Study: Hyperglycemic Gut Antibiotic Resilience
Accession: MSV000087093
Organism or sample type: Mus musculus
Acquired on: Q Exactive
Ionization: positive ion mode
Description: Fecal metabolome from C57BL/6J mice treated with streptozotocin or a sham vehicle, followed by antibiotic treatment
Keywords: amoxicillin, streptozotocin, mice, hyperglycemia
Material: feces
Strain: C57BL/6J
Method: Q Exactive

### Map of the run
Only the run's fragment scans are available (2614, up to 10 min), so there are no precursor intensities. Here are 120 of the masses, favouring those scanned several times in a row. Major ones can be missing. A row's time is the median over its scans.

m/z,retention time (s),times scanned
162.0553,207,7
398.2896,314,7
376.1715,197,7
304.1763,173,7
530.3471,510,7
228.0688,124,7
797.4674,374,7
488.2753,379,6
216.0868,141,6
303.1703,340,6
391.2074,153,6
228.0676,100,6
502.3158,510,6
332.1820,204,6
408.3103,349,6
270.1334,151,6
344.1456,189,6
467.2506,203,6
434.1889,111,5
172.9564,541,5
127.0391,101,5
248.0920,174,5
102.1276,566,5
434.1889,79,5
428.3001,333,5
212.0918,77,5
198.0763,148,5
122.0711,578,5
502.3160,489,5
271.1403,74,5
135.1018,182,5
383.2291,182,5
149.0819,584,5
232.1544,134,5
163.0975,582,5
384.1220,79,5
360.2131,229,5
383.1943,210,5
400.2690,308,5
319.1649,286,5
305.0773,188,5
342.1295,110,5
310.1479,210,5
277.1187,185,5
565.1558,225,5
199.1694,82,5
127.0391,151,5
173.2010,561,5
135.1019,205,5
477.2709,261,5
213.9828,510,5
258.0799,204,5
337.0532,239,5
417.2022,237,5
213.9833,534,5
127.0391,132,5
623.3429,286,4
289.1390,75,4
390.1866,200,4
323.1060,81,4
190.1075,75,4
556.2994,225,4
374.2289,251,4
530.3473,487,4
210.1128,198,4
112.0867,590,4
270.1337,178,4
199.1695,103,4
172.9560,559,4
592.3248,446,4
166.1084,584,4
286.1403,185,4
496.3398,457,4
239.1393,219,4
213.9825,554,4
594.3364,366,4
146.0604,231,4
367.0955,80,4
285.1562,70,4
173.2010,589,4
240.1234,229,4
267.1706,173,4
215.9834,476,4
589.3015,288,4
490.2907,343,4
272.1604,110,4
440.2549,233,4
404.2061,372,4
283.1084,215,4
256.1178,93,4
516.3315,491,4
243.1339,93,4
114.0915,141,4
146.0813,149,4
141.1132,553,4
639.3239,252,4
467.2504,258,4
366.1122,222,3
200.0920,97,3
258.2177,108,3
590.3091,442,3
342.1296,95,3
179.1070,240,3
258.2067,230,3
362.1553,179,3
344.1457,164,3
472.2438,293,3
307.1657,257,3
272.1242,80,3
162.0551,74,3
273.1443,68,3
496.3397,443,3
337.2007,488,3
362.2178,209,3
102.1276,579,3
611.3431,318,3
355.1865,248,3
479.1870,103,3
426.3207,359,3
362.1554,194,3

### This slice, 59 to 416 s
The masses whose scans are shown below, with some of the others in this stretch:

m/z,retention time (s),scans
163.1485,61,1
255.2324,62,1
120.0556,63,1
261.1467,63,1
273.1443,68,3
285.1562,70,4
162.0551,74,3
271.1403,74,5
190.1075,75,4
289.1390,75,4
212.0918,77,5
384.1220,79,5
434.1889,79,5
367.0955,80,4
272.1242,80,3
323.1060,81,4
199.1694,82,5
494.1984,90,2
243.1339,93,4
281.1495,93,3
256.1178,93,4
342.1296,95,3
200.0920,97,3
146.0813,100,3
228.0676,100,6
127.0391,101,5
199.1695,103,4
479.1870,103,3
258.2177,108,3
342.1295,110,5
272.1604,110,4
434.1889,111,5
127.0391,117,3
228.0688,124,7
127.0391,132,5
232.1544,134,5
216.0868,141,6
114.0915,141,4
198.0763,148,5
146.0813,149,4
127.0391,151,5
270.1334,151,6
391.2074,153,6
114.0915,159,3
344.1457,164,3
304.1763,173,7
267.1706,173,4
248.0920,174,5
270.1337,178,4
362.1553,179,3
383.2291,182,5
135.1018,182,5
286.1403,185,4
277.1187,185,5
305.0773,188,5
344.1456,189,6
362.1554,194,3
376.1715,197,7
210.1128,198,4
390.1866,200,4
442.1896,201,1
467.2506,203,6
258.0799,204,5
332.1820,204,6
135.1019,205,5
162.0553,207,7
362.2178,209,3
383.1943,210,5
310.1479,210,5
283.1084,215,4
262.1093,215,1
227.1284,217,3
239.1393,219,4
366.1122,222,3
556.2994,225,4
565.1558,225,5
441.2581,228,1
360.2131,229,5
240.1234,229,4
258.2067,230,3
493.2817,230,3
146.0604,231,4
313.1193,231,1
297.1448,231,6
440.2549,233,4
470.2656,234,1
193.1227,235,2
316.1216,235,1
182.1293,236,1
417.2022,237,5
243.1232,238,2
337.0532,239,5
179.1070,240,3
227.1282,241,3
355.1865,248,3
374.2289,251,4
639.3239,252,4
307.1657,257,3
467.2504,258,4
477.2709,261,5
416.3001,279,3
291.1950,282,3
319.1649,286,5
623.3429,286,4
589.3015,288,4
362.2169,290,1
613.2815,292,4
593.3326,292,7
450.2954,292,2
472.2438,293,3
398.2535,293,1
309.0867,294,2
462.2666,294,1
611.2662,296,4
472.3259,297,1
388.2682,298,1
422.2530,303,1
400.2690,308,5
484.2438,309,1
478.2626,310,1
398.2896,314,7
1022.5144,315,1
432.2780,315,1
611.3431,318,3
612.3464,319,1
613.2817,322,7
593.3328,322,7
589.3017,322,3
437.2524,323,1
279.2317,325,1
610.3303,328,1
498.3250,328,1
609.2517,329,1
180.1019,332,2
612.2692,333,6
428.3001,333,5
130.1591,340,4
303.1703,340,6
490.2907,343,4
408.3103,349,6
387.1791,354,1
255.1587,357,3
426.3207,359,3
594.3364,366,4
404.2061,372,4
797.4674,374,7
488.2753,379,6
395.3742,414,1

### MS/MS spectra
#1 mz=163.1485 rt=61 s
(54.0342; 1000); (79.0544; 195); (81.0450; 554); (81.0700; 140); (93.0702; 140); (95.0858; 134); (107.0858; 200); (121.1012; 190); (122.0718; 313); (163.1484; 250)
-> Tentative composition C12H19+. Possibly formed in the source. Much of the strong signal is not assigned to this ion.

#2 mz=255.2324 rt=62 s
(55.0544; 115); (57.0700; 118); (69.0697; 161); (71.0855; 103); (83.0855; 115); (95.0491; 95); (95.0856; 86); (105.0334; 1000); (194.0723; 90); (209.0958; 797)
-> The ion is C16H31O2+.

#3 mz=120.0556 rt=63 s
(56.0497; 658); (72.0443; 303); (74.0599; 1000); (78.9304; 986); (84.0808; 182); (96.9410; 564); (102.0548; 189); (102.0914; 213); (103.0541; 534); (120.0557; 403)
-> The ion is C6H6N3+. This scan alone may not settle the call.

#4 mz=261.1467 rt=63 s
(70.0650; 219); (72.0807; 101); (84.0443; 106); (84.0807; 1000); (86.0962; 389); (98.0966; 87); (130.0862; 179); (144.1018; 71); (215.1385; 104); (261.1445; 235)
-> Low-mass fragments fit 98.0966 C6H12N+, 86.0962 C5H12N+, 84.0807 C5H10N+, 84.0443 C4H6NO+, 72.0807 C4H10N+, 70.0650 C4H8N+.

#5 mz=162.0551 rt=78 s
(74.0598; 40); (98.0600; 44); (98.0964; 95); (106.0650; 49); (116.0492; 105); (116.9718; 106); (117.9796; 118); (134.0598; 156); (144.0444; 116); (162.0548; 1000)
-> Ion C9H8NO2+, likely [M+H]+ of C9H7NO2; structure open.

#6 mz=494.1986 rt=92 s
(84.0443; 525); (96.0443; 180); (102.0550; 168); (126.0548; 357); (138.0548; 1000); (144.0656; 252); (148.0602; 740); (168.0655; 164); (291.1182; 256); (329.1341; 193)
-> [M+H]+ of C19H31N3O12; a weak lead is CC(=O)NC1C(O)OC(CO)C(O)C1OC(C)C(=O)NC(C)C(=O)NC(CCC(=O)O)C(=O)O or something close to it.
Peak formulas, by exact mass: m/z 84.0443 C4H6NO+ | m/z 96.0443 C5H6NO+ | m/z 102.0550 C4H8NO2+ | m/z 126.0548 C6H8NO2+ | m/z 138.0548 C7H8NO2+ | m/z 144.0656 C6H10NO3+ | m/z 148.0602 C5H10NO4+ | m/z 168.0655 C8H10NO3+ | m/z 291.1182 C11H19N2O7+ | m/z 329.1341 C14H21N2O7+

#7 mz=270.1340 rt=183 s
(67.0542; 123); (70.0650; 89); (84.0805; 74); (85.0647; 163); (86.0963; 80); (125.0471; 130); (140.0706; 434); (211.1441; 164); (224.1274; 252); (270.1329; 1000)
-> Ion C13H20NO5+, likely [M+H]+ of C13H19NO5; structure open. This scan alone may not settle the call.
Peak formulas, by exact mass: m/z 67.0542 C5H7+ | m/z 70.0650 C4H8N+ | m/z 84.0805 C5H10N+ | m/z 85.0647 C5H9O+ | m/z 86.0963 C5H12N+ | m/z 125.0471 C6H7NO2+• | m/z 140.0706 C7H10NO2+ | m/z 224.1274 C12H18NO3+ (loss of CH2O2) | m/z 270.1329 C13H20NO5+ (precursor)

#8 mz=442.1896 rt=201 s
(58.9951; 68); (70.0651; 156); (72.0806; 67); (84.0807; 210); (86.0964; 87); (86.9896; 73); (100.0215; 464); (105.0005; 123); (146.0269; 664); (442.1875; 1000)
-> Low-mass fragments fit 86.0964 C5H12N+, 84.0807 C5H10N+, 72.0806 C4H10N+, 70.0651 C4H8N+. Tentative formulas, best first: C21H32NO7S+ 0.30.

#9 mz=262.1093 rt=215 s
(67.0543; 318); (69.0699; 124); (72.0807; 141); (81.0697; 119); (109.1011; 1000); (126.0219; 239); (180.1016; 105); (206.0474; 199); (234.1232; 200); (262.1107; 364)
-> Tentative composition C11H20NO4S+.
Peak formulas, by exact mass: m/z 67.0543 C5H7+ | m/z 69.0699 C5H9+ | m/z 72.0807 C4H10N+ | m/z 81.0697 C6H9+ | m/z 109.1011 C8H13+ | m/z 126.0219 C2H8NO3S+ | m/z 180.1016 C10H14NO2+ | m/z 206.0474 C7H12NO4S+ (loss of C4H8) | m/z 262.1107 C11H20NO4S+ (precursor)

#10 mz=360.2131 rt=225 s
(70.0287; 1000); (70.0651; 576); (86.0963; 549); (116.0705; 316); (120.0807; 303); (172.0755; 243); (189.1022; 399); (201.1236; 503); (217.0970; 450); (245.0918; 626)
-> Ion C16H30N3O6+, likely [M+H]+ of C16H29N3O6; structure open. This scan alone may not settle the call.
Peak formulas, by exact mass: m/z 70.0287 C3H4NO+ | m/z 70.0651 C4H8N+ | m/z 86.0963 C5H12N+ | m/z 116.0705 C5H10NO2+ | m/z 120.0807 C8H10N+ | m/z 172.0755 C11H10NO+ | m/z 189.1022 C11H13N2O+ | m/z 201.1236 C9H17N2O3+
Possible structures for C16H29N3O6 [M+H]+ (probability): Glu-Ile-Val, CCC(C)C(NC(=O)C(N)CCC(=O)O)C(=O)NC(C(=O)O)C(C)C: 0.28 | Glu-Leu-Val, CC(C)CC(NC(=O)C(N)CCC(=O)O)C(=O)NC(C(=O)O)C(C)C: 0.07 | other: 0.65

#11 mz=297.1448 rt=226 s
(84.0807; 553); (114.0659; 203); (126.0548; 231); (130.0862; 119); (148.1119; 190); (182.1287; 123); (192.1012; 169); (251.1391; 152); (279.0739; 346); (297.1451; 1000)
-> Ion C14H21N2O5+, likely [M+H]+ of C14H20N2O5; structure open.
Peak formulas, by exact mass: m/z 84.0807 C5H10N+ | m/z 126.0548 C6H8NO2+ | m/z 130.0862 C6H12NO2+ | m/z 148.1119 C10H14N+ | m/z 192.1012 C11H14NO2+ | m/z 251.1391 C13H19N2O3+ (loss of CH2O2) | m/z 297.1451 C14H21N2O5+ (precursor)

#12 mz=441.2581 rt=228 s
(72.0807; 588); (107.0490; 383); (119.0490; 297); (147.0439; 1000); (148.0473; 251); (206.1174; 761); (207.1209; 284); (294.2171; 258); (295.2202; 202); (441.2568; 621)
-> Ion C25H34N3O4+, likely [M+H]+ of C25H33N3O4; structure open. The selected precursor is its M+1 isotope peak.

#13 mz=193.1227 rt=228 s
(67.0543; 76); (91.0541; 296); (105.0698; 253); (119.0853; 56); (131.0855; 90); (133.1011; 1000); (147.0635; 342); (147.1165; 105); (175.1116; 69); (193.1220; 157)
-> [M+H-H2O]+ of C12H18O3, probably Jasmonic acid, CCC=CCC1C(=O)CCC1CC(=O)O.
Peak formulas, by exact mass: m/z 67.0543 C5H7+ | m/z 91.0541 C7H7+ | m/z 105.0698 C8H9+ (loss of C4H8O2) | m/z 119.0853 C9H11+ (loss of C3H6O2) | m/z 131.0855 C10H11+ (loss of C2H6O2) | m/z 133.1011 C10H13+ (loss of C2H4O2) | m/z 147.1165 C11H15+ (loss of CH2O2) | m/z 175.1116 C12H15O+ (loss of H2O) | m/z 193.1220 C12H17O2+ (precursor)
Possible structures for C12H18O3 [M+H-H2O]+ (probability): Jasmonic acid, CCC=CCC1C(=O)CCC1CC(=O)O: 0.74 | other: 0.26

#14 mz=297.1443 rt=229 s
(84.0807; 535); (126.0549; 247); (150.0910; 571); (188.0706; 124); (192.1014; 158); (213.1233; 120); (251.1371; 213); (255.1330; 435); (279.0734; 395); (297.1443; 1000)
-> Ion C14H21N2O5+, likely [M+H]+ of C14H20N2O5; structure open. Likely class: Carboxylic acids and derivatives.
Peak formulas, by exact mass: m/z 84.0807 C5H10N+ | m/z 126.0549 C6H8NO2+ | m/z 150.0910 C9H12NO+ | m/z 188.0706 C11H10NO2+ | m/z 192.1014 C11H14NO2+ | m/z 213.1233 C10H17N2O3+ (loss of C4H4O2) | m/z 255.1330 C12H19N2O4+ (loss of C2H2O) | m/z 297.1443 C14H21N2O5+ (precursor)

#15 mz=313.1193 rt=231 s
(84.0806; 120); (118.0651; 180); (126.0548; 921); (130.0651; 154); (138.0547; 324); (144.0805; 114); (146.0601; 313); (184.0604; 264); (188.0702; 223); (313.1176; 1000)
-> [M+H]+ of C17H16N2O4; best candidate, uncertain: Calipyridone C, Cc1cc(O)cc(=O)n1C(Cc1c[nH]c2ccccc12)C(=O)O.
Peak formulas, by exact mass: m/z 84.0806 C5H10N+ | m/z 118.0651 C8H8N+ | m/z 126.0548 C6H8NO2+ | m/z 130.0651 C9H8N+ | m/z 138.0547 C7H8NO2+ | m/z 144.0805 C10H10N+ | m/z 146.0601 C9H8NO+ | m/z 184.0604 C8H10NO4+ | m/z 188.0702 C11H10NO2+ | m/z 313.1176 C17H17N2O4+ (precursor)
Possible structures for C17H16N2O4 [M+H]+ (probability): Calipyridone C, Cc1cc(O)cc(=O)n1C(Cc1c[nH]c2ccccc12)C(=O)O: 0.52 | other: 0.48

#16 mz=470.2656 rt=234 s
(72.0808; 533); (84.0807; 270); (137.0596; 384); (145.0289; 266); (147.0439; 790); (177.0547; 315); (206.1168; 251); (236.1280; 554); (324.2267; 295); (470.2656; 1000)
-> Ion C26H36N3O5+, likely [M+H]+ of C26H35N3O5; structure open. This scan alone may not settle the call.
Peak formulas, by exact mass: m/z 72.0808 C4H10N+ | m/z 84.0807 C5H10N+ | m/z 137.0596 C8H9O2+ | m/z 145.0289 C9H5O2+ | m/z 147.0439 C9H7O2+ | m/z 177.0547 C10H9O3+ | m/z 206.1168 C12H16NO2+ | m/z 236.1280 C13H18NO3+ | m/z 324.2267 C17H30N3O3+ | m/z 470.2656 C26H36N3O5+ (precursor)

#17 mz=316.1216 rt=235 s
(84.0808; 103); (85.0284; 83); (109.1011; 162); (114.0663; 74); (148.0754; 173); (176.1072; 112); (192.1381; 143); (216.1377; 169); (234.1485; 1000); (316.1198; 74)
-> Tentative formulas, best first: C14H22NO5S+ 0.79. Top candidate: [M+H]+ of C14H21NO5S. Assuming C14H22NO5S+: fragment formulas: 234.1485 C14H20NO2+, 216.1377 C14H18NO+, 192.1381 C12H18NO+, 176.1072 C11H14NO+, 148.0754 C9H10NO+, 109.1011 C8H13+, 85.0284 C4H5O2+, 84.0808 C5H10N+.

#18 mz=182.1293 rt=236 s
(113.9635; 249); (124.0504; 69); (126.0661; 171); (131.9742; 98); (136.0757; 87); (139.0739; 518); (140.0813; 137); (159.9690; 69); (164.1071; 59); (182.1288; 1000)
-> Tentative composition C9H16N3O+. Possibly formed in the source.
Peak formulas, by exact mass: m/z 124.0504 C5H6N3O+ (loss of C4H10) | m/z 126.0661 C5H8N3O+ (loss of C4H8) | m/z 136.0757 C8H10NO+ (loss of CH6N2) | m/z 139.0739 C6H9N3O+• | m/z 140.0813 C6H10N3O+ (loss of C3H6) | m/z 182.1288 C9H16N3O+ (precursor)

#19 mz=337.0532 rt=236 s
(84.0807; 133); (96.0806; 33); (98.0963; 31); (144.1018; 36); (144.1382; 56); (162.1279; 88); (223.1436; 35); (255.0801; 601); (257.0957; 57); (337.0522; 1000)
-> Low-mass fragments fit 98.0963 C6H12N+, 96.0806 C6H10N+, 84.0807 C5H10N+.

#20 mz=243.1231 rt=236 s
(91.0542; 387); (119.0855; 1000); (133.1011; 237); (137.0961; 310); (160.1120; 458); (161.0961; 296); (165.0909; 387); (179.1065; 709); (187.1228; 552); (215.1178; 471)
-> Mass differences fit CH2O2 + H2O to 179.1065. Low-mass fragments fit 160.1120 C11H14N+, 137.0961 C9H13O+, 133.1011 C10H13+, 119.0855 C9H11+, 91.0542 C7H7+.

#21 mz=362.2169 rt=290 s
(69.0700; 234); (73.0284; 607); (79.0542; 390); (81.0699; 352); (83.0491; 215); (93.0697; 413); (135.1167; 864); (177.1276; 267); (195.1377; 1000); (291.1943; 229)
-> Ion C17H32NO7+, likely [M+NH4]+ of C17H28O7; structure open.
Peak formulas, by exact mass: m/z 69.0700 C5H9+ | m/z 73.0284 C3H5O2+ | m/z 79.0542 C6H7+ | m/z 81.0699 C6H9+ | m/z 83.0491 C5H7O+ | m/z 93.0697 C7H9+ | m/z 135.1167 C10H15+ | m/z 177.1276 C12H17O+ | m/z 195.1377 C12H19O2+
Possible structures for C17H28O7 [M+NH4]+ (probability): CCC=CCC1C(CC(=O)O)CCC1OC1OCC(O)C(O)C1O (in silico): 0.12 | other: 0.88

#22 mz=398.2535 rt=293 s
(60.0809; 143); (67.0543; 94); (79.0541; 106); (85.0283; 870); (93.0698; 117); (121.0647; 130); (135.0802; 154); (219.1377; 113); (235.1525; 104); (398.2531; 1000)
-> Level 3: CAR 14:3;O2 | C21H35NO6 | [M+H]+.
Peak formulas, by exact mass: m/z 60.0809 C3H10N+ | m/z 67.0543 C5H7+ | m/z 79.0541 C6H7+ | m/z 85.0283 C4H5O2+ | m/z 93.0698 C7H9+ | m/z 121.0647 C8H9O+ | m/z 135.0802 C9H11O+ | m/z 219.1377 C14H19O2+ | m/z 235.1525 C11H23O5+ | m/z 398.2531 C21H36NO6+ (precursor)

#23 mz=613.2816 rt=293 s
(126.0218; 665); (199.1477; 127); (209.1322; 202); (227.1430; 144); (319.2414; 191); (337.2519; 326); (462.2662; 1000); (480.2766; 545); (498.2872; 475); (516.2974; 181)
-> [M+NH4]+ of C26H45NO10S2; a weak lead is 3-Sulfocholyltaurine, CC(CCC(=O)NCCS(=O)(=O)O)C1CCC2C3C(O)CC4CC(OS(=O)(=O)O)CCC4(C)C3CC(O)C12C or something close to it. Likely class: Steroids and steroid derivatives.
Peak formulas, by exact mass: m/z 126.0218 C2H8NO3S+ | m/z 199.1477 C15H19+ | m/z 227.1430 C16H19O+ | m/z 516.2974 C26H46NO7S+ (loss of H3NO3S)
Possible structures for C26H45NO10S2 [M+NH4]+ (probability): 3-Sulfocholyltaurine, CC(CCC(=O)NCCS(=O)(=O)O)C1CCC2C3C(O)CC4CC(OS(=O)(=O)O)CCC4(C)C3CC(O)C12C: 0.26 | CC(CCC(=O)NCCS(=O)(=O)O)C1CCC2C3C(OS(=O)(=O)O)CC4CC(O)CCC4(C)C3CC(O)C12C: 0.16 | other: 0.58

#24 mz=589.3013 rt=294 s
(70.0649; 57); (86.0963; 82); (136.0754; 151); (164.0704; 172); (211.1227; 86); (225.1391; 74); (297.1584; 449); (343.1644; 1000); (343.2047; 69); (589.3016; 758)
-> [M+H]+ of C33H40N4O6; best candidate, uncertain: C=CC1=C(C)C(CC2=NC(=Cc3[nH]c(CC4NC(=O)C(C)=C4CC)c(C)c3CCC(=O)O)C(CCC(=O)O)=C2C)NC1=O. Likely class: Tetrapyrroles and derivatives.
Peak formulas, by exact mass: m/z 70.0649 C4H8N+ | m/z 86.0963 C5H12N+ | m/z 136.0754 C8H10NO+ | m/z 164.0704 C9H10NO2+ | m/z 211.1227 C14H15N2+ | m/z 225.1391 C15H17N2+ | m/z 297.1584 C18H21N2O2+ | m/z 343.1644 C19H23N2O4+ | m/z 343.2047 C25H27O+ | m/z 589.3016 C33H41N4O6+ (precursor)
Possible structures for C33H40N4O6 [M+H]+ (probability): C=CC1=C(C)C(CC2=NC(=Cc3[nH]c(CC4NC(=O)C(C)=C4CC)c(C)c3CCC(=O)O)C(CCC(=O)O)=C2C)NC1=O: 0.54 | other: 0.46

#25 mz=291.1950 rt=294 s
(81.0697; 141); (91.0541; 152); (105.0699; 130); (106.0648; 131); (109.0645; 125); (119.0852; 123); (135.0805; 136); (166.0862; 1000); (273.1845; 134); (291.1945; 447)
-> The ion is C18H27O3+.
Peak formulas, by exact mass: m/z 81.0697 C6H9+ | m/z 91.0541 C7H7+ | m/z 105.0699 C8H9+ | m/z 109.0645 C7H9O+ | m/z 119.0852 C9H11+ | m/z 135.0805 C9H11O+ | m/z 273.1845 C18H25O2+ (loss of H2O) | m/z 291.1945 C18H27O3+ (precursor)

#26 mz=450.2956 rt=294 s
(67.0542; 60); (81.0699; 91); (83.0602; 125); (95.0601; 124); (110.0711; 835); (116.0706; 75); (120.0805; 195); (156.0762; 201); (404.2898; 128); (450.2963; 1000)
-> Ion C24H40N3O5+, likely [M+H]+ of C24H39N3O5; structure open. Likely class: Carboxylic acids and derivatives.
Peak formulas, by exact mass: m/z 67.0542 C5H7+ | m/z 81.0699 C6H9+ | m/z 83.0602 C4H7N2+ | m/z 95.0601 C5H7N2+ | m/z 110.0711 C5H8N3+ | m/z 116.0706 C5H10NO2+ | m/z 120.0805 C8H10N+ | m/z 156.0762 C6H10N3O2+ | m/z 404.2898 C23H38N3O3+ (loss of CH2O2) | m/z 450.2963 C24H40N3O5+ (precursor)

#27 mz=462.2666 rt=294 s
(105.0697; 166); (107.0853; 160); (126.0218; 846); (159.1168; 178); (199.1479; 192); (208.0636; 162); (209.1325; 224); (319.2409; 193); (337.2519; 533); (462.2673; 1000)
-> Tentative composition C26H40NO4S+.
Peak formulas, by exact mass: m/z 105.0697 C8H9+ | m/z 107.0853 C8H11+ | m/z 126.0218 C2H8NO3S+ | m/z 159.1168 C12H15+ | m/z 199.1479 C15H19+ | m/z 208.0636 C7H14NO4S+ | m/z 209.1325 C16H17+ | m/z 319.2409 C24H31+ | m/z 337.2519 C24H33O+ | m/z 462.2673 C26H40NO4S+ (precursor)

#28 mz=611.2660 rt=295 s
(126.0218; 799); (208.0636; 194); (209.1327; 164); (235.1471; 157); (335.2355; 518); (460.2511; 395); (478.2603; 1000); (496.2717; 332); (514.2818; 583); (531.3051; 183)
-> Ion C26H47N2O10S2+, likely [M+NH4]+ of C26H43NO10S2; structure open.
Peak formulas, by exact mass: m/z 126.0218 C2H8NO3S+ | m/z 208.0636 C7H14NO4S+ | m/z 460.2511 C22H38NO9+ | m/z 514.2818 C26H44NO7S+ (loss of H3NO3S) | m/z 531.3051 C26H45NO10+•
Possible structures for C26H43NO10S2 [M+NH4]+ (probability): CC(CCC(=O)NCCS(=O)(=O)O)C1CCC2C3C(=O)CC4CC(OS(=O)(=O)O)CCC4(C)C3CC(O)C12C (in silico): 0.06 | CC(CCC(=O)NCCS(=O)(=O)O)C1CCC2C3C(OS(=O)(=O)O)CC4CC(=O)CCC4(C)C3CC(O)C12C (in silico): 0.04 | other: 0.90

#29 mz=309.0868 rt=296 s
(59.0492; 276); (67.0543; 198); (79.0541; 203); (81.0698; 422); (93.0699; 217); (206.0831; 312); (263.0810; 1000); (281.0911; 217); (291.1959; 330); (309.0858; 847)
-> Ion C17H13N2O4+, likely [M+H]+ of C17H12N2O4; structure open.

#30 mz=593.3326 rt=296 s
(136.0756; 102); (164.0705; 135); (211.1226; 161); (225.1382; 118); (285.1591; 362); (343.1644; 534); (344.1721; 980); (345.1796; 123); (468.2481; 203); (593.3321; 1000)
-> Ion C33H45N4O6+, likely [M+H]+ of C33H44N4O6; structure open. Likely class: Tetrapyrroles and derivatives.
Peak formulas, by exact mass: m/z 136.0756 C8H10NO+ | m/z 164.0705 C9H10NO2+ | m/z 211.1226 C14H15N2+ | m/z 225.1382 C15H17N2+ | m/z 285.1591 C17H21N2O2+ | m/z 343.1644 C19H23N2O4+ | m/z 344.1721 C19H24N2O4+• | m/z 345.1796 C19H25N2O4+ | m/z 468.2481 C26H34N3O5+ | m/z 593.3321 C33H45N4O6+ (precursor)
Possible structures for C33H44N4O6 [M+H]+ (probability): CCC1=C(C)C(CC2=NC(=Cc3[nH]c(CC4NC(=O)C(C)C4CC)c(C)c3CCC(=O)O)C(CCC(=O)O)=C2C)NC1=O (in silico): 0.17 | other: 0.83

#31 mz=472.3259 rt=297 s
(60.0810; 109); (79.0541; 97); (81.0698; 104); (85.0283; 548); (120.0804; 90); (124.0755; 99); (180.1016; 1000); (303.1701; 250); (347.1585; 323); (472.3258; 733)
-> A weak lead: CAR 18:2;O3, C25H45NO7, [M+H]+.
Peak formulas, by exact mass: m/z 60.0810 C3H10N+ | m/z 79.0541 C6H7+ | m/z 81.0698 C6H9+ | m/z 85.0283 C4H5O2+ | m/z 120.0804 C8H10N+ | m/z 124.0755 C7H10NO+ | m/z 180.1016 C10H14NO2+ | m/z 472.3258 C25H46NO7+ (precursor)

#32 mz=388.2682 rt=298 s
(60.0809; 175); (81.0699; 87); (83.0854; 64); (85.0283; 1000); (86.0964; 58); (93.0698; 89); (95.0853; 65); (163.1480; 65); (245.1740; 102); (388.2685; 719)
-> Lipid: CAR 13:1;O2 (C20H37NO6, [M+H]+).
Peak formulas, by exact mass: m/z 60.0809 C3H10N+ | m/z 81.0699 C6H9+ | m/z 83.0854 C6H11+ | m/z 85.0283 C4H5O2+ | m/z 86.0964 C5H12N+ | m/z 93.0698 C7H9+ | m/z 95.0853 C7H11+ | m/z 163.1480 C12H19+ | m/z 245.1740 C13H25O4+ | m/z 388.2685 C20H38NO6+ (precursor)

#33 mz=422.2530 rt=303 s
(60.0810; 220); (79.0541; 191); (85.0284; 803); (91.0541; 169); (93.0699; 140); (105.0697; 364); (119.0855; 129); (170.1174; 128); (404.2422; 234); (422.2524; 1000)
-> The ion is C23H36NO6+.
Peak formulas, by exact mass: m/z 60.0810 C3H10N+ | m/z 79.0541 C6H7+ | m/z 85.0284 C4H5O2+ | m/z 91.0541 C7H7+ | m/z 93.0699 C7H9+ | m/z 105.0697 C8H9+ | m/z 119.0855 C9H11+ | m/z 170.1174 C9H16NO2+ | m/z 404.2422 C23H34NO5+ (loss of H2O) | m/z 422.2524 C23H36NO6+ (precursor)

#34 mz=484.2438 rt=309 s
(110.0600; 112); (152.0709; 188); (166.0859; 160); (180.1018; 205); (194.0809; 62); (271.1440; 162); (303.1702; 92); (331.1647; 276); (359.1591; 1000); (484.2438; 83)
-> Ion C26H34N3O6+, likely [M+H]+ of C26H33N3O6; structure open. Likely class: Tetrapyrroles and derivatives.
Peak formulas, by exact mass: m/z 110.0600 C6H8NO+ | m/z 152.0709 C8H10NO2+ | m/z 166.0859 C9H12NO2+ | m/z 180.1018 C10H14NO2+ | m/z 194.0809 C10H12NO3+ | m/z 271.1440 C16H19N2O2+ | m/z 303.1702 C17H23N2O3+ | m/z 331.1647 C18H23N2O4+ | m/z 359.1591 C19H23N2O5+ | m/z 484.2438 C26H34N3O6+ (precursor)

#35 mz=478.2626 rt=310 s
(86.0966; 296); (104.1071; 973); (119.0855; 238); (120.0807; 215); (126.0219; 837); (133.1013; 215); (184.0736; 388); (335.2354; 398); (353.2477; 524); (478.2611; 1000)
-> Formula only (level 4): ion C26H40NO5S+; adduct uncertain.
Peak formulas, by exact mass: m/z 86.0966 C5H12N+ | m/z 104.1071 C5H14NO+ | m/z 119.0855 C9H11+ | m/z 120.0807 C8H10N+ | m/z 126.0219 C2H8NO3S+ | m/z 133.1013 C10H13+ | m/z 335.2354 C24H31O+ | m/z 353.2477 C24H33O2+ | m/z 478.2611 C26H40NO5S+ (precursor)

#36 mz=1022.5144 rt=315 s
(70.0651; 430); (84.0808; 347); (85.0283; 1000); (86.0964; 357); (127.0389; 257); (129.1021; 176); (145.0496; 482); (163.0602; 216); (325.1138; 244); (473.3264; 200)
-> The ion is C48H80NO22+.
Peak formulas, by exact mass: m/z 85.0283 C4H5O2+ | m/z 127.0389 C6H7O3+ | m/z 145.0496 C6H9O4+ | m/z 163.0602 C6H11O5+ | m/z 325.1138 C12H21O10+ | m/z 473.3264 C29H45O5+

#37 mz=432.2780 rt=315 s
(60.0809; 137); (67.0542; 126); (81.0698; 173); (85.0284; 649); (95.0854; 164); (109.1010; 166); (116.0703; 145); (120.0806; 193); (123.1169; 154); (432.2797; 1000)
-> Tentative formulas, best first: C22H42NO5S+ 0.84. Top candidate: [M+H]+ of C22H41NO5S. Assuming C22H42NO5S+: fragments: 123.1169 C9H15+, 120.0806 C8H10N+, 116.0703 C5H10NO2+, 109.1010 C8H13+, 95.0854 C7H11+, 85.0284 C4H5O2+, 81.0698 C6H9+, 67.0542 C5H7+, 60.0809 C3H10N+.

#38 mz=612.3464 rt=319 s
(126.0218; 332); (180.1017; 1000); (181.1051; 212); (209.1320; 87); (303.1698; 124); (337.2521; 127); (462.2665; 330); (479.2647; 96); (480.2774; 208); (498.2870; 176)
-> Unknown.

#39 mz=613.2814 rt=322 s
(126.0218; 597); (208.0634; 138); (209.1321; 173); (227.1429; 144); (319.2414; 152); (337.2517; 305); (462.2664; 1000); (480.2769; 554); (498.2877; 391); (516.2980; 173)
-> [M+NH4]+ of C26H45NO10S2; a weak lead is 3-Sulfocholyltaurine, CC(CCC(=O)NCCS(=O)(=O)O)C1CCC2C3C(O)CC4CC(OS(=O)(=O)O)CCC4(C)C3CC(O)C12C or something close to it. Likely class: Steroids and steroid derivatives.
Peak formulas, by exact mass: m/z 126.0218 C2H8NO3S+ | m/z 208.0634 C7H14NO4S+ | m/z 227.1429 C16H19O+ | m/z 516.2980 C26H46NO7S+ (loss of H3NO3S)
Possible structures for C26H45NO10S2 [M+NH4]+ (probability): 3-Sulfocholyltaurine, CC(CCC(=O)NCCS(=O)(=O)O)C1CCC2C3C(O)CC4CC(OS(=O)(=O)O)CCC4(C)C3CC(O)C12C: 0.26 | CC(CCC(=O)NCCS(=O)(=O)O)C1CCC2C3C(OS(=O)(=O)O)CC4CC(O)CCC4(C)C3CC(O)C12C: 0.16 | other: 0.58

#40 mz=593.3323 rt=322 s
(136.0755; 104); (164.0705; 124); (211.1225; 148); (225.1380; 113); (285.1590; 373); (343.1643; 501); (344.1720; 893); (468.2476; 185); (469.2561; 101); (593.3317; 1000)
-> Ion C33H45N4O6+, likely [M+H]+ of C33H44N4O6; structure open. Likely class: Tetrapyrroles and derivatives.
Peak formulas, by exact mass: m/z 136.0755 C8H10NO+ | m/z 164.0705 C9H10NO2+ | m/z 211.1225 C14H15N2+ | m/z 225.1380 C15H17N2+ | m/z 285.1590 C17H21N2O2+ | m/z 343.1643 C19H23N2O4+ | m/z 344.1720 C19H24N2O4+• | m/z 468.2476 C26H34N3O5+ | m/z 469.2561 C28H37O6+ | m/z 593.3317 C33H45N4O6+ (precursor)
Possible structures for C33H44N4O6 [M+H]+ (probability): CCC1=C(C)C(CC2=NC(=Cc3[nH]c(CC4NC(=O)C(C)C4CC)c(C)c3CCC(=O)O)C(CCC(=O)O)=C2C)NC1=O (in silico): 0.17 | other: 0.83

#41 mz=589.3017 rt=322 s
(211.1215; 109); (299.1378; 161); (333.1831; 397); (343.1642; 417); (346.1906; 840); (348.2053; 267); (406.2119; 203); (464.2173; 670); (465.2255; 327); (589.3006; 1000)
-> Ion C33H41N4O6+, likely [M+H]+ of C33H40N4O6; structure open. Likely class: Tetrapyrroles and derivatives.
Peak formulas, by exact mass: m/z 299.1378 C17H19N2O3+ | m/z 343.1642 C19H23N2O4+ | m/z 346.1906 C22H24N3O+ | m/z 348.2053 C22H26N3O+ | m/z 406.2119 C24H28N3O3+ | m/z 464.2173 C26H30N3O5+ | m/z 465.2255 C28H33O6+ | m/z 589.3006 C33H41N4O6+ (precursor)
Possible structures for C33H40N4O6 [M+H]+ (probability): CC=C1C(=CC2=NC(=Cc3[nH]c(CC4NC(=O)C(CC)=C4C)c(C)c3CCC(=O)O)C(CCC(=O)O)=C2C)NC(=O)C1C (in silico): 0.10 | other: 0.90

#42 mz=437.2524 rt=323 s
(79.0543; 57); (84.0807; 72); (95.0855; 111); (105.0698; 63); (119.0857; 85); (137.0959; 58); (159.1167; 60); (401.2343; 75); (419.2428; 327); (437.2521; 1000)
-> Precursor ion composition C24H37O7+; no structure assigned.
Peak formulas, by exact mass: m/z 79.0543 C6H7+ | m/z 95.0855 C7H11+ | m/z 105.0698 C8H9+ | m/z 119.0857 C9H11+ | m/z 137.0959 C9H13O+ | m/z 159.1167 C12H15+ | m/z 419.2428 C24H35O6+ (loss of H2O) | m/z 437.2521 C24H37O7+ (precursor)

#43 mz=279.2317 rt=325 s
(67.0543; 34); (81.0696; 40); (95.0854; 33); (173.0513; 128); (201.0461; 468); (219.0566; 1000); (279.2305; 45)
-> The ion is C18H31O2+. This scan alone may not settle the call.

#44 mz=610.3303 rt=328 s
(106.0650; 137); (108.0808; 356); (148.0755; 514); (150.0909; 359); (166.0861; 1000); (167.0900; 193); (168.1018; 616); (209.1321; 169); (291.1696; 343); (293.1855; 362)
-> Low-mass fragments fit 108.0808 C7H10N+, 106.0650 C7H8N+.

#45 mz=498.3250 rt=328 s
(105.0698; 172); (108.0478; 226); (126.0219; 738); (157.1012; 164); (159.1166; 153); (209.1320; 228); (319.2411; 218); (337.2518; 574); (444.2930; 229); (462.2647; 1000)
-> Tentative composition C27H48NO5S+. Likely class: Steroids and steroid derivatives.
Peak formulas, by exact mass: m/z 105.0698 C8H9+ | m/z 108.0478 C3H10NOS+ | m/z 126.0219 C2H8NO3S+ | m/z 157.1012 C12H13+ | m/z 159.1166 C12H15+ | m/z 209.1320 C16H17+ | m/z 319.2411 C24H31+ | m/z 337.2518 C24H33O+ | m/z 444.2930 C27H42NO2S+ (loss of 3 H2O)

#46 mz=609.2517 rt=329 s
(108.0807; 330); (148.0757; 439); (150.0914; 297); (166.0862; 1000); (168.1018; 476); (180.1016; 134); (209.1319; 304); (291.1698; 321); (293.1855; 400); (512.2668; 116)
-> Tentative composition C26H45N2O10S2+. This scan alone may not settle the call.
Peak formulas, by exact mass: m/z 108.0807 C7H10N+ | m/z 148.0757 C9H10NO+ | m/z 150.0914 C9H12NO+ | m/z 166.0862 C9H12NO2+ | m/z 168.1018 C9H14NO2+ | m/z 180.1016 C10H14NO2+ | m/z 291.1698 C16H23N2O3+ | m/z 293.1855 C16H25N2O3+ | m/z 512.2668 C26H42NO7S+ (loss of H3NO3S)
Possible structures for C26H41NO10S2 [M+NH4]+ (probability): CC(CCC(=O)NCCS(=O)(=O)O)C1CCC2C3C(=O)CC4CC(=O)CCC4(C)C3CC(OS(=O)(=O)O)C12C (in silico): 0.07 | CC(CCC(=O)NCCS(=O)(=O)O)C1CCC2C3C(OS(=O)(=O)O)CC4=CC(=O)CCC4(C)C3CC(O)C12C (in silico): 0.03 | other: 0.90

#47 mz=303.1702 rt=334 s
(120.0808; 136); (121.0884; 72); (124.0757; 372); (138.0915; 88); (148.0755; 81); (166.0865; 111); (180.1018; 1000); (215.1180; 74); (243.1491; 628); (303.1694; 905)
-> The ion is C17H23N2O3+. Possibly formed in the source.
Peak formulas, by exact mass: m/z 120.0808 C8H10N+ | m/z 124.0757 C7H10NO+ | m/z 138.0915 C8H12NO+ | m/z 148.0755 C9H10NO+ | m/z 166.0865 C9H12NO2+ | m/z 180.1018 C10H14NO2+ | m/z 215.1180 C13H15N2O+ (loss of C4H8O2) | m/z 243.1491 C15H19N2O+ (loss of C2H4O2) | m/z 303.1694 C17H23N2O3+ (precursor)

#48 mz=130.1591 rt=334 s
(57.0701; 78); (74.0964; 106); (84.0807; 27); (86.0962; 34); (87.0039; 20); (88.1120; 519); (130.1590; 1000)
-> The ion is C8H20N+. Likely class: Organonitrogen compounds. Possibly formed in the source.
Peak formulas, by exact mass: m/z 57.0701 C4H9+ (loss of C4H11N) | m/z 74.0964 C4H12N+ (loss of C4H8) | m/z 86.0962 C5H12N+ (loss of C3H8) | m/z 88.1120 C5H14N+ (loss of C3H6) | m/z 130.1590 C8H20N+ (precursor)

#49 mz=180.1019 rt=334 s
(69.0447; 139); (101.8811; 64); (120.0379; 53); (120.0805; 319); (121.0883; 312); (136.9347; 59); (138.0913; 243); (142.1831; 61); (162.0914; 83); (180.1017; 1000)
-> The ion is C10H14NO2+. Possibly formed in the source.
Peak formulas, by exact mass: m/z 120.0805 C8H10N+ (loss of C2H4O2) | m/z 121.0883 C8H11N+• | m/z 138.0913 C8H12NO+ (loss of C2H2O) | m/z 162.0914 C10H12NO+ (loss of H2O) | m/z 180.1017 C10H14NO2+ (precursor)

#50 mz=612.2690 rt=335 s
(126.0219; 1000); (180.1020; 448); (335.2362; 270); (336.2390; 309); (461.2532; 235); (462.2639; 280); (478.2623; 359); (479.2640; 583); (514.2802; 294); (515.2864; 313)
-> Ion C26H47N2O10S2+, likely [M+NH4]+ of C26H43NO10S2; structure open. The selected precursor is its M+1 isotope peak.

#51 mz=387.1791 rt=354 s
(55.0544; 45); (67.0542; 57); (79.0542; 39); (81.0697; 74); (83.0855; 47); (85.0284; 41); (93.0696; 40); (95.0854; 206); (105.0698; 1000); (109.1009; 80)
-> Tentative composition C22H27O6+.
Peak formulas, by exact mass: m/z 55.0544 C4H7+ | m/z 67.0542 C5H7+ | m/z 81.0697 C6H9+ | m/z 83.0855 C6H11+ | m/z 85.0284 C4H5O2+ | m/z 95.0854 C7H11+ | m/z 105.0698 C8H9+ | m/z 109.1009 C8H13+
Possible structures for C22H26O6 [M+H]+ (probability): Cc1ccc(C2OC3COC(c4ccc(C)cc4)OC3C(C(O)CO)O2)cc1: 0.44 | other: 0.56

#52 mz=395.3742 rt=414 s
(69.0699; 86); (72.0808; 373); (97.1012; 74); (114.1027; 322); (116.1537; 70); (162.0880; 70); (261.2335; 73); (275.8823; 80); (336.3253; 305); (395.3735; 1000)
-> Ion C23H47N4O+, likely [M+H]+ of C23H46N4O; structure open. Likely class: Fatty Acyls.
Peak formulas, by exact mass: m/z 69.0699 C5H9+ | m/z 72.0808 C4H10N+ | m/z 97.1012 C7H13+ | m/z 114.1027 C5H12N3+ | m/z 336.3253 C22H42NO+ (loss of CH5N3) | m/z 395.3735 C23H47N4O+ (precursor)

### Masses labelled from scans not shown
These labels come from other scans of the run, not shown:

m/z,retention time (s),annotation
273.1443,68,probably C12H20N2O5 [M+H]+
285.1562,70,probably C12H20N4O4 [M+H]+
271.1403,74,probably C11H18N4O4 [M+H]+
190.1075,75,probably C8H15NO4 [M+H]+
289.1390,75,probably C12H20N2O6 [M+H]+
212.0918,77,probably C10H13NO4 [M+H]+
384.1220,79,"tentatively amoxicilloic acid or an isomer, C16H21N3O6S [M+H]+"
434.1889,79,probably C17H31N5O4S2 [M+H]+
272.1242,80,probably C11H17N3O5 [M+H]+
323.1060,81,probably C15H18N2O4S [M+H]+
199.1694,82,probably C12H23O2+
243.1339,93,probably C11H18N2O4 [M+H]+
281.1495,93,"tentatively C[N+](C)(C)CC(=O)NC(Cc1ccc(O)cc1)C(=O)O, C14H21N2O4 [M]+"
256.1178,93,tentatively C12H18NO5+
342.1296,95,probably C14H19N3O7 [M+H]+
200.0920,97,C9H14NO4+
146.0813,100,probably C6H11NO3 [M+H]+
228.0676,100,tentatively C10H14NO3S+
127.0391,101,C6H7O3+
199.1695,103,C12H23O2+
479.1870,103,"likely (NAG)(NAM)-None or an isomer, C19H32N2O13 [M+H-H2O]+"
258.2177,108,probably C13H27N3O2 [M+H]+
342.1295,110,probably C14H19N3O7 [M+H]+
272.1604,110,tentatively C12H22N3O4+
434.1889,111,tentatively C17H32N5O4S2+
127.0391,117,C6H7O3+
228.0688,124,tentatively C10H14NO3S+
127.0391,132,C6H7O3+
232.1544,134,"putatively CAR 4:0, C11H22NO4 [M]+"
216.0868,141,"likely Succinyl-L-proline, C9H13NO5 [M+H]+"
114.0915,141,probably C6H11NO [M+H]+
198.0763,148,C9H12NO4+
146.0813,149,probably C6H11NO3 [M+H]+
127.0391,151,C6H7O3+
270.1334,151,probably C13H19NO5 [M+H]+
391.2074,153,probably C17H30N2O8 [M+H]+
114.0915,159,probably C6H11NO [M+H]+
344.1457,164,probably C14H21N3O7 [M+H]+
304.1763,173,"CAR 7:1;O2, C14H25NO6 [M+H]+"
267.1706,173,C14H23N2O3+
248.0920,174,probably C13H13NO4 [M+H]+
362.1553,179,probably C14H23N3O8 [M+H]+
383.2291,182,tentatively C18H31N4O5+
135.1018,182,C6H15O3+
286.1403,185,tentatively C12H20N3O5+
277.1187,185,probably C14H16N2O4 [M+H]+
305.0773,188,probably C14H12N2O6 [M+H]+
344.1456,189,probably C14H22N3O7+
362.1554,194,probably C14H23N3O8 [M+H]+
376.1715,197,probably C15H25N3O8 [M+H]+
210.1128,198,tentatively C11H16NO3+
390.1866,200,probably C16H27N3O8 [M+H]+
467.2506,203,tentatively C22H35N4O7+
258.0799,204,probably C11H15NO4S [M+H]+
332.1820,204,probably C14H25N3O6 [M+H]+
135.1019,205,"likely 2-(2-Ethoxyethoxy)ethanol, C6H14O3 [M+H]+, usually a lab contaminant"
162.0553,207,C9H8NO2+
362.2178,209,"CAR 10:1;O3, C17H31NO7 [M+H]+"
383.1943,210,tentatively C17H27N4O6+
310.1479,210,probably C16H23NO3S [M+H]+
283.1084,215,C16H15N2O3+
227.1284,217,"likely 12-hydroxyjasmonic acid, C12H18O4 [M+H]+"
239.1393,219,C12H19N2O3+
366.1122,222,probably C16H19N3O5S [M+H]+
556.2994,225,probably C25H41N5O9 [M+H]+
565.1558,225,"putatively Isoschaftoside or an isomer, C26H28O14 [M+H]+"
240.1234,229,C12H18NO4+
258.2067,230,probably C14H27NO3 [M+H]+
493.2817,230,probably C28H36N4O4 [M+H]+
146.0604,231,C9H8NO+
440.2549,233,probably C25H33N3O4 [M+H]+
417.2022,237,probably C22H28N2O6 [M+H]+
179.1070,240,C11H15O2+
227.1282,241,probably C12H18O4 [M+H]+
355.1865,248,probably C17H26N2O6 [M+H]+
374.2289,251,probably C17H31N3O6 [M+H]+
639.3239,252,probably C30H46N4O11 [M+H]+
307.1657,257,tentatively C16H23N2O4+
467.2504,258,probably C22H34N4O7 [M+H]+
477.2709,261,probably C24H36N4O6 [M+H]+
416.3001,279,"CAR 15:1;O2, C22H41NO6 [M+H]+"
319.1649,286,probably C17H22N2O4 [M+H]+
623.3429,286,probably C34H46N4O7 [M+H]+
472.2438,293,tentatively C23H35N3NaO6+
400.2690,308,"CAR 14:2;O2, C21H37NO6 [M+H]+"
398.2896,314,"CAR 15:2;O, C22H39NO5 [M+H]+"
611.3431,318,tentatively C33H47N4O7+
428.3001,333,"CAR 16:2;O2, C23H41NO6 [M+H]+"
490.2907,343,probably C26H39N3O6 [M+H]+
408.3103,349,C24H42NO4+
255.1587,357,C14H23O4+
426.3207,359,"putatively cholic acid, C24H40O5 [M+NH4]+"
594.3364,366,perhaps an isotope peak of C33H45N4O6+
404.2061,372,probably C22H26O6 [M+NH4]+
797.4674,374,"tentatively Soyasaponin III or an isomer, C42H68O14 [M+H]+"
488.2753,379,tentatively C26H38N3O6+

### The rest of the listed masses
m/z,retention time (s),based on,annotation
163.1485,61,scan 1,tentatively C12H19+ (the spectrum may be mixed)
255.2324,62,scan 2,probably C16H31O2+
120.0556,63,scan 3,probably C6H6N3+
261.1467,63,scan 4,no label
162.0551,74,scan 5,probably C9H7NO2 [M+H]+
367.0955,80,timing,probably [M+H-NH3]+ of the molecule that gives 384.1220 (tentatively amoxicilloic acid or an isomer)
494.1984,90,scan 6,"tentatively CC(=O)NC1C(O)OC(CO)C(O)C1OC(C)C(=O)NC(C)C(=O)NC(CCC(=O)O)C(=O)O or an isomer, C19H31N3O12 [M+H]+"
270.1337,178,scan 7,probably C13H19NO5 [M+H]+
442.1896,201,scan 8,no label
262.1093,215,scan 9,tentatively C11H20NO4S+
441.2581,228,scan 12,perhaps an isotope peak of C25H34N3O4+
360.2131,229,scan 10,probably C16H29N3O6 [M+H]+
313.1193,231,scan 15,"tentatively Calipyridone C, C17H16N2O4 [M+H]+"
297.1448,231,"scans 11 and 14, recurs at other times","probably C14H20N2O5 [M+H]+ (perhaps background, or a peak's tail)"
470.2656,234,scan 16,probably C26H35N3O5 [M+H]+
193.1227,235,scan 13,"likely Jasmonic acid, C12H18O3 [M+H-H2O]+"
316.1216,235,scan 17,no label
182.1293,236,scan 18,tentatively C9H16N3O+
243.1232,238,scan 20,no label
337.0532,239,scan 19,no label
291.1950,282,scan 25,C18H27O3+
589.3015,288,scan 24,"tentatively C=CC1=C(C)C(CC2=NC(=Cc3[nH]c(CC4NC(=O)C(C)=C4CC)c(C)c3CCC(=O)O)C(CCC(=O)O)=C2C)NC1=O, C33H40N4O6 [M+H]+"
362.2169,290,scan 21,probably C17H28O7 [M+NH4]+
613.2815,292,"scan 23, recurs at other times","tentatively 3-Sulfocholyltaurine or an isomer, C26H45NO10S2 [M+NH4]+ (perhaps background, or a peak's tail)"
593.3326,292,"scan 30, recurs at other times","probably C33H44N4O6 [M+H]+ (perhaps background, or a peak's tail)"
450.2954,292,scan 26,probably C24H39N3O5 [M+H]+
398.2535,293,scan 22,"CAR 14:3;O2, C21H35NO6 [M+H]+"
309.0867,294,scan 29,probably C17H12N2O4 [M+H]+
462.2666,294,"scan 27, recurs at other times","tentatively C26H40NO4S+ (perhaps background, or a peak's tail)"
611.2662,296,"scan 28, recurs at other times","probably C26H43NO10S2 [M+NH4]+ (perhaps background, or a peak's tail)"
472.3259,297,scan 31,"tentatively CAR 18:2;O3, C25H45NO7 [M+H]+"
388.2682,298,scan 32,"CAR 13:1;O2, C20H37NO6 [M+H]+"
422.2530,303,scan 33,C23H36NO6+
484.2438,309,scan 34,probably C26H33N3O6 [M+H]+
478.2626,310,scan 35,C26H40NO5S+
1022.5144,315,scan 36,C48H80NO22+
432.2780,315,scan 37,no label
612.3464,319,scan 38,no label
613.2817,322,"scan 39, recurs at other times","tentatively 3-Sulfocholyltaurine or an isomer, C26H45NO10S2 [M+NH4]+ (perhaps background, or a peak's tail)"
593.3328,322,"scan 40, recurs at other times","probably C33H44N4O6 [M+H]+ (perhaps background, or a peak's tail)"
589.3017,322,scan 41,probably C33H40N4O6 [M+H]+
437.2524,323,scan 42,C24H37O7+
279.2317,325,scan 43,probably C18H31O2+
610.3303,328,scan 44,no label
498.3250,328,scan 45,tentatively C27H48NO5S+
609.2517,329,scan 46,tentatively C26H45N2O10S2+
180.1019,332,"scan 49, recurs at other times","C10H14NO2+ (perhaps background, or a peak's tail)"
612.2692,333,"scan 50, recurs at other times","perhaps an isotope peak of C26H47N2O10S2+ (perhaps background, or a peak's tail)"
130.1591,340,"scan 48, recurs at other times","C8H20N+ (perhaps background, or a peak's tail)"
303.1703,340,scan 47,C17H23N2O3+
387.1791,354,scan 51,tentatively C22H27O6+
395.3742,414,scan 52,probably C23H46N4O [M+H]+

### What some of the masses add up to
- At 79 s, 2 masses probably come from one molecule, tentatively amoxicilloic acid or an isomer (C16H21N3O6S): 384.1220 [M+H]+ and 367.0955 [M+H-NH3]+.